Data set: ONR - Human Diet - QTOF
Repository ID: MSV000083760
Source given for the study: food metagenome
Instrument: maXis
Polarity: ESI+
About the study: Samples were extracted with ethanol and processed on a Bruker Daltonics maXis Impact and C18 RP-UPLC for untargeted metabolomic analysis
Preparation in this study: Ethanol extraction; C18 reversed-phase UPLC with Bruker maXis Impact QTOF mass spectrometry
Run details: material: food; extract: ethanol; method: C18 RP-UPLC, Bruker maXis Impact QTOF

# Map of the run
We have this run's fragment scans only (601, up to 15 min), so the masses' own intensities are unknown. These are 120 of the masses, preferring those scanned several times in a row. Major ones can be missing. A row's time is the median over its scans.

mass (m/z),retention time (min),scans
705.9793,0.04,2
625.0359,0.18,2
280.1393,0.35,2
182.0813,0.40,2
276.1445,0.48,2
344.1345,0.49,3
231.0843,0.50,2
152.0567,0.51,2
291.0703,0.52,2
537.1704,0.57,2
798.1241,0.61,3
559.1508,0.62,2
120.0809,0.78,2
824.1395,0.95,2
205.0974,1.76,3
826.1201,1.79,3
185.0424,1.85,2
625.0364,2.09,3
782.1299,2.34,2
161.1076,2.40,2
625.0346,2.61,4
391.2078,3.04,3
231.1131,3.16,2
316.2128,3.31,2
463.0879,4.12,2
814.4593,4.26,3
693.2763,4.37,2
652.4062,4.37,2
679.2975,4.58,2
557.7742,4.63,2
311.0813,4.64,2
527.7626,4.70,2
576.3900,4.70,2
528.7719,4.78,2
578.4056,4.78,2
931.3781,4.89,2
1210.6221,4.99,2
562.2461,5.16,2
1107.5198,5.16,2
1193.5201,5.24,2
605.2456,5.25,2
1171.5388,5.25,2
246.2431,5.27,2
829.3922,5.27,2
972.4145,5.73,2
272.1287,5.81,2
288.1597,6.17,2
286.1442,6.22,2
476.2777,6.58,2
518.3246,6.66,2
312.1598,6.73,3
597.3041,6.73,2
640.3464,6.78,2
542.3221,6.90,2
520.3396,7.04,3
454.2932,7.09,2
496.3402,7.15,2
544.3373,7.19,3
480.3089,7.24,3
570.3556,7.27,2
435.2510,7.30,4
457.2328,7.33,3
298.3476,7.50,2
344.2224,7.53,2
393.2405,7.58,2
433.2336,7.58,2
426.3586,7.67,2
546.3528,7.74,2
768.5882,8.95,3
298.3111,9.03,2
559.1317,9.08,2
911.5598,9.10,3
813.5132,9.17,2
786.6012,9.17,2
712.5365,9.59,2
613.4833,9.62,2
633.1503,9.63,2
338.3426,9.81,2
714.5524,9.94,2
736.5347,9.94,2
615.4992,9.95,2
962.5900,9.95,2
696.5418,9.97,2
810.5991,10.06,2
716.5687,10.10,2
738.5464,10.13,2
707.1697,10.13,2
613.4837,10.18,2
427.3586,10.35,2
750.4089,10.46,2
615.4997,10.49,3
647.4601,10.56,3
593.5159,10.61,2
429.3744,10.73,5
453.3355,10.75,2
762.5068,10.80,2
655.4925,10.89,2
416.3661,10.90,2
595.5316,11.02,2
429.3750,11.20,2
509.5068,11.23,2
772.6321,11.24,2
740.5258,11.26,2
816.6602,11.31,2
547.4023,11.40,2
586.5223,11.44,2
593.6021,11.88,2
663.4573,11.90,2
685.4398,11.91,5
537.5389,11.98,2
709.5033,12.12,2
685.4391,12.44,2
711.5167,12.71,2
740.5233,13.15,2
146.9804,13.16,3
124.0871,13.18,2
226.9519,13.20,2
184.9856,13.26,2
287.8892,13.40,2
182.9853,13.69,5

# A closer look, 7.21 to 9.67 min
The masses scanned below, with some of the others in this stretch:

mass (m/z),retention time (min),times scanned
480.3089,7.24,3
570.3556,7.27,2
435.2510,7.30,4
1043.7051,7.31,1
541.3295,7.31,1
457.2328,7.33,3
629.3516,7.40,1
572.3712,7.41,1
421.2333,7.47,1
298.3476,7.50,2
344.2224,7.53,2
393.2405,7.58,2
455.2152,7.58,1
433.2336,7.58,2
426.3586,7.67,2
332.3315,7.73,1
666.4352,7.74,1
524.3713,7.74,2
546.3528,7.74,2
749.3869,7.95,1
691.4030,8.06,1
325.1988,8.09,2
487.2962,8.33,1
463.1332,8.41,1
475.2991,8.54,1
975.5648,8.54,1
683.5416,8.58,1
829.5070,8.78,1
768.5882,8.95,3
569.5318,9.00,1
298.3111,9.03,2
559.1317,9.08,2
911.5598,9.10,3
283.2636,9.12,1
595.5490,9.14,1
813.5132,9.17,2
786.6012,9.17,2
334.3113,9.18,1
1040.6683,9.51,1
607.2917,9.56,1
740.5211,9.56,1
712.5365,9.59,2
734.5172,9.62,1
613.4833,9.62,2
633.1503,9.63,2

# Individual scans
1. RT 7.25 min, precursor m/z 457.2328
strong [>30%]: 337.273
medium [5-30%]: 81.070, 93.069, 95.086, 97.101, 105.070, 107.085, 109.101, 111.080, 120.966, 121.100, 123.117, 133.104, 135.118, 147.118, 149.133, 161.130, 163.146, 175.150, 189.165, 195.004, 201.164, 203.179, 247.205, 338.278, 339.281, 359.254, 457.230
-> A weak lead: LPA 18:2, C21H39O7P, [M+Na]+.
Fragment ions: 81.070 = C6H9+ | 93.069 = C7H9+ | 95.086 = C7H11+ | 97.101 = C7H13+ | 105.070 = C8H9+ | 107.085 = C8H11+ | 109.101 = C8H13+ | 111.080 = C7H11O+ | 123.117 = C9H15+ | 147.118 = C11H15+ | 149.133 = C11H17+ | 195.004 = C3H9NaO6P+ | 201.164 = C15H21+ | 203.179 = C15H23+ | 337.273 = C19H38NaO3+ (C2HO4P lost) | 457.230 = C21H39NaO7P+ precursor

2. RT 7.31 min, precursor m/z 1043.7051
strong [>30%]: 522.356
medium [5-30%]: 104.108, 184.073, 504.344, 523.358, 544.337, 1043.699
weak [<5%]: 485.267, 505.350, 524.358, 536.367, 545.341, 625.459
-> The ion is C52H105N2O14P2+. Much of the strong signal is not assigned to this ion.

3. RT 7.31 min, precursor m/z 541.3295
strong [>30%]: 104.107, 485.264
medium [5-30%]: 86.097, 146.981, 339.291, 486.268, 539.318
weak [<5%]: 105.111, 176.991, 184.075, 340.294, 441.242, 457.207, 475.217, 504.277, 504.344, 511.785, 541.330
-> By mass alone: 104.107 C5H14NO+, 86.097 C5H12N+.

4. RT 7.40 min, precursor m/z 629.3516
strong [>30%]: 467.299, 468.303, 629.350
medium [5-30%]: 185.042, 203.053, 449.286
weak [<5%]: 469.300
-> Likely formula C30H54O12 ([M+Na]+, ion C30H54NaO12+).
Fragment ions: 185.042 = C6H10NaO5+ | 203.053 = C6H12NaO6+ | 449.286 = C24H42NaO6+ (C6H12O6 lost) | 467.299 = C24H44NaO7+ (C6H10O5 lost) | 469.300 = C22H45O10+ (C8H9NaO2 lost) | 629.350 = C30H54NaO12+ precursor
Ranked candidates for C30H54O12 [M+Na]+: CCCCCCCCC=CCCCCCCCC(=O)OCC1OC(CO)(OC2OC(CO)C(O)C(O)C2O)C(O)C1O 12% | CCCCCCCCC=CCCCCCCCC(=O)OCC1OC(OC2OC(CO)C(O)C(O)C2O)C(O)C(O)C1O 6% | CCCCCCCCC=CCCCCCCCC(=O)OC1C(O)C(CO)OC1(CO)OC1OC(CO)C(O)C(O)C1O 6% | CCCCCCCCC=CCCCCCCCC(=O)OCC1OC(OC2(CO)OC(CO)C(O)C2O)C(O)C(O)C1O 6% | CCCCCCCCC=CCCCCCCCC(=O)OCC1(OC2OC(CO)C(O)C(O)C2O)OC(CO)C(O)C1O 4% | other 66%

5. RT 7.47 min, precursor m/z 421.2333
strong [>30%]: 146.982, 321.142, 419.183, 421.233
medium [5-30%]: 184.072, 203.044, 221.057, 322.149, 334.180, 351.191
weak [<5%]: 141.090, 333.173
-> The ion is C18H39NaO7P+. A better scan would help confirm this.

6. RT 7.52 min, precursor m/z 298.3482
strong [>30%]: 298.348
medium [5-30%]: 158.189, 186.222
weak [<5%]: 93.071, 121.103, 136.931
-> The ion is C20H44N+. A better scan would help confirm this.

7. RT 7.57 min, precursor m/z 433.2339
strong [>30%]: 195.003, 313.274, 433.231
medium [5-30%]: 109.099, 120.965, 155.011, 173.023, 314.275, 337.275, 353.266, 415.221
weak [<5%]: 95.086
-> The ion is C19H39NaO7P+.

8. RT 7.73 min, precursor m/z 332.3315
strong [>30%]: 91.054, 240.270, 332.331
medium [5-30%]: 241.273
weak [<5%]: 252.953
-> The ion is C23H42N+. A better scan would help confirm this.

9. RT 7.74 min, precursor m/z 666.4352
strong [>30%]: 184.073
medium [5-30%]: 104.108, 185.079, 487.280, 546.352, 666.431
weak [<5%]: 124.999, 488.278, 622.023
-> A weak lead: PC 25:1;O2, C33H64NO10P, [M+H]+.
Fragment ions: 104.108 = C5H14NO+ | 184.073 = C5H15NO4P+ | 666.431 = C33H65NO10P+ precursor

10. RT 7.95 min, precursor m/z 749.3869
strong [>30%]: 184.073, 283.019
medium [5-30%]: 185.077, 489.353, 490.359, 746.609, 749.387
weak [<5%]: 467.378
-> Tentative formulas, best first: C38H57N2O13+, score 0.13.

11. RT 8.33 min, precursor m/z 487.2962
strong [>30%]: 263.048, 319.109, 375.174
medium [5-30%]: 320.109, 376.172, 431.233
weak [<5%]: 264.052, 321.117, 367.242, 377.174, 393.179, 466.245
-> [M+H]+ of C29H43O4P; best candidate, uncertain: CC(C)(C)c1cc2c(c(C(C)(C)C)c1)OP(=O)(O)Oc1c(cc(C(C)(C)C)cc1C(C)(C)C)C2. Likely class: Organic phosphoric acids and derivatives.
Fragment ions: 263.048 = C13H12O4P+ | 319.109 = C17H20O4P+ (C12H24 lost) | 367.242 = C28H31+ | 375.174 = C21H28O4P+ (C8H16 lost) | 431.233 = C25H36O4P+ (C4H8 lost)
Ranked candidates for C29H43O4P [M+H]+: CC(C)(C)c1cc2c(c(C(C)(C)C)c1)OP(=O)(O)Oc1c(cc(C(C)(C)C)cc1C(C)(C)C)C2 53% | CC(C)(C)c1ccc2c(C(C)(C)C)c1Cc1c(C(C)(C)C)ccc(c1C(C)(C)C)OP(=O)(O)O2 4% | COP1(=O)Oc2c(cc(C(C)(C)C)cc2C(C)(C)C)-c2cc(C(C)(C)C)cc(C(C)(C)C)c2O1 4% | CC(C)(C)c1cc2c(c(C(C)(C)C)c1)Cc1c(cc(C(C)(C)C)cc1C(C)(C)C)OP(=O)(O)O2 4% | other 35%

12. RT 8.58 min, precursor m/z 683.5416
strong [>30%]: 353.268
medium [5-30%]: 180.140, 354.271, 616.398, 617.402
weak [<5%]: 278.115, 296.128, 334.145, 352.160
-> Ion formula probably C38H76NaO8+. A better scan would help confirm this.
Fragment ions: 353.268 = C19H38NaO4+

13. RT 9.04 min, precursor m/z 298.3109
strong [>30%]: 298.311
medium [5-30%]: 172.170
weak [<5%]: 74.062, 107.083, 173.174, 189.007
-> Likely formula C19H39NO ([M+H]+, ion C19H40NO+).
Fragment ions: 172.170 = C10H22NO+ (C9H18 lost) | 298.311 = C19H40NO+ precursor
Ranked candidates for C19H39NO [M+H]+: N-(7-methyloctyl)decanamide, CCCCCCCCCC(=O)NCCCCCCC(C)C 36% | 8-methyl-N-(7-methyloctyl)nonanamide, CC(C)CCCCCCNC(=O)CCCCCCC(C)C 15% | N-nonyldecanamide, CCCCCCCCCNC(=O)CCCCCCCCC 13% | other 36%

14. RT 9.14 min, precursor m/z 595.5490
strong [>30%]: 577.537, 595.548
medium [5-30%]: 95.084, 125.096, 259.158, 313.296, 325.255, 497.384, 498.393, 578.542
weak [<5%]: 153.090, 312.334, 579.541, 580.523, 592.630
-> Precursor loses H2O to 577.537. By mass alone: 125.096 C8H13O+.

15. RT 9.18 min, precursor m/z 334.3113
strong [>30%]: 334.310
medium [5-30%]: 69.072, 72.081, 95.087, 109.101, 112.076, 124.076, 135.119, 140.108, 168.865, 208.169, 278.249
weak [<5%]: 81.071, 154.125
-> Ion formula probably C22H40NO+.
Fragment ions: 72.081 = C4H10N+ | 81.071 = C6H9+ | 95.087 = C7H11+ | 109.101 = C8H13+ | 112.076 = C6H10NO+ | 124.076 = C7H10NO+ | 140.108 = C8H14NO+ (C14H26 lost) | 278.249 = C18H32NO+ (C4H8 lost) | 334.310 = C22H40NO+ precursor

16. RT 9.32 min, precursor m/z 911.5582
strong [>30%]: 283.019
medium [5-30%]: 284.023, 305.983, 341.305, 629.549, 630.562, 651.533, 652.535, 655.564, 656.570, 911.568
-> Likely formula C47H85O13P ([M+Na]+, ion C47H85NaO13P+).
Fragment ions: 283.019 = C6H13NaO9P+ | 341.305 = C21H41O3+ | 655.564 = C41H76NaO4+ | 911.568 = C47H85NaO13P+ precursor

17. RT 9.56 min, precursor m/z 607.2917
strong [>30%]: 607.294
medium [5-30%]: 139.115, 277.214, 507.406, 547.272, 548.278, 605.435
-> Precursor loses C2H4O2 to 547.272. Tentative formulas, best first: C30H48NaO9S+, score 0.24.

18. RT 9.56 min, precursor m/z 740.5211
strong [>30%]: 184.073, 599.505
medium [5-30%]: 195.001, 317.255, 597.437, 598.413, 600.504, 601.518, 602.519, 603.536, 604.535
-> The ion is C41H75NO8P+. Likely class: Glycerophospholipids.
Fragment ions: 184.073 = C5H15NO4P+ | 599.505 = C39H67O4+ (C2H8NO4P lost) | 601.518 = C39H69O4+ (C2H6NO4P lost) | 603.536 = C39H71O4+ (C2H4NO4P lost)

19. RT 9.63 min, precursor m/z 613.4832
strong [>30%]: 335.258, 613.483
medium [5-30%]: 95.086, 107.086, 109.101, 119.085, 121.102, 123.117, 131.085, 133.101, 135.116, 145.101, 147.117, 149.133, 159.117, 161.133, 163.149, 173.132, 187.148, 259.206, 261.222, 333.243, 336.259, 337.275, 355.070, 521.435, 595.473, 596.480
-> Likely formula C39H64O5 ([M+H]+, ion C39H65O5+).
Fragment ions: 95.086 = C7H11+ | 107.086 = C8H11+ | 109.101 = C8H13+ | 119.085 = C9H11+ | 121.102 = C9H13+ | 123.117 = C9H15+ | 131.085 = C10H11+ | 133.101 = C10H13+ | 135.116 = C10H15+ | 145.101 = C11H13+ | 147.117 = C11H15+ | 149.133 = C11H17+ | 159.117 = C12H15+ | 161.133 = C12H17+ | 173.132 = C13H17+ | 187.148 = C14H19+ | 259.206 = C18H27O+ | 261.222 = C18H29O+ | 333.243 = C21H33O3+ | 335.258 = C21H35O3+ | 337.275 = C21H37O3+ | 521.435 = C36H57O2+ (C3H8O3 lost) | 595.473 = C39H63O4+ (H2O lost) | 596.480 = C39H64O4+• | 613.483 = C39H65O5+ precursor

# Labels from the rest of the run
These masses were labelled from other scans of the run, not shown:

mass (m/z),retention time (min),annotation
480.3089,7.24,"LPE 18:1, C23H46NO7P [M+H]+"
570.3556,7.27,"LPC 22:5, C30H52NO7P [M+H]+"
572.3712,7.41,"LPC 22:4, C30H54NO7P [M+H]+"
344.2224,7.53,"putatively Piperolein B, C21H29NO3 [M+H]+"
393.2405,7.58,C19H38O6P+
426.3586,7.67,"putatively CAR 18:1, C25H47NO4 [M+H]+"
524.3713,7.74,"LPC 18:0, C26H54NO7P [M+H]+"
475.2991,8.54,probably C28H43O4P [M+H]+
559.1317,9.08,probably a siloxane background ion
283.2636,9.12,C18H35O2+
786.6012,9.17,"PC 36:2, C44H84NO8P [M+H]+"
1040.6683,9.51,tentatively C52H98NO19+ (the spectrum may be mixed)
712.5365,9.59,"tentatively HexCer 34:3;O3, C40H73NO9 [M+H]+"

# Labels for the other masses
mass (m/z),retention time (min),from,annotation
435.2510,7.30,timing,probably [M+H]+ of the molecule that gives 457.2328 (tentatively LPA 18:2)
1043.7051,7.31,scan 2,probably C52H105N2O14P2+ (the spectrum may be mixed)
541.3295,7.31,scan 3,unknown
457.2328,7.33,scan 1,"tentatively LPA 18:2, C21H39O7P [M+Na]+"
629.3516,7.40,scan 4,probably C30H54O12 [M+Na]+
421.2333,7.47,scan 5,probably C18H39NaO7P+
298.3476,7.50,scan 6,probably C20H44N+
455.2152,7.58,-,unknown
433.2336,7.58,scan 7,probably C19H39NaO7P+
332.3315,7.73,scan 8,probably C23H42N+
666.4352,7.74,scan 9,"tentatively PC 25:1;O2, C33H64NO10P [M+H]+"
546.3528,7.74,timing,probably [M+Na]+ of the molecule that gives 524.3713 (LPC 18:0)
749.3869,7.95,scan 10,unknown
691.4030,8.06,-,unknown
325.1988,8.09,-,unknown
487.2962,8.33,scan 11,"tentatively CC(C)(C)c1cc2c(c(C(C)(C)C)c1)OP(=O)(O)Oc1c(cc(C(C)(C)C)cc1C(C)(C)C)C2, C29H43O4P [M+H]+, usually a lab contaminant"
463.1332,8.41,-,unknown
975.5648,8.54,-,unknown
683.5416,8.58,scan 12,tentatively C38H76NaO8+
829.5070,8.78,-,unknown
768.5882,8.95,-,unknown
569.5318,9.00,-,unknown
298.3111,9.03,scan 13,probably C19H39NO [M+H]+
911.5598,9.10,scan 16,probably C47H85O13P [M+Na]+
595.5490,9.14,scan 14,unknown
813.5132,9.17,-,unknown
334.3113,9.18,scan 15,tentatively C22H40NO+
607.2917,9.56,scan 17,unknown
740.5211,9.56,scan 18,C41H75NO8P+
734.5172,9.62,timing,probably [M+Na]+ of the molecule that gives 712.5365 (tentatively HexCer 34:3;O3)
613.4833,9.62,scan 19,probably C39H64O5 [M+H]+
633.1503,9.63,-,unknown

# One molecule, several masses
- At 7.33 min, 2 masses probably come from one molecule, tentatively LPA 18:2 (C21H39O7P): 457.2328 [M+Na]+ and 435.2510 [M+H]+.
- At 7.74 min, 2 masses probably come from one molecule, LPC 18:0 (C26H54NO7P): 524.3713 [M+H]+ and 546.3528 [M+Na]+.
- At 9.59 min, 2 masses probably come from one molecule, tentatively HexCer 34:3;O3 (C40H73NO9): 712.5365 [M+H]+ and 734.5172 [M+Na]+.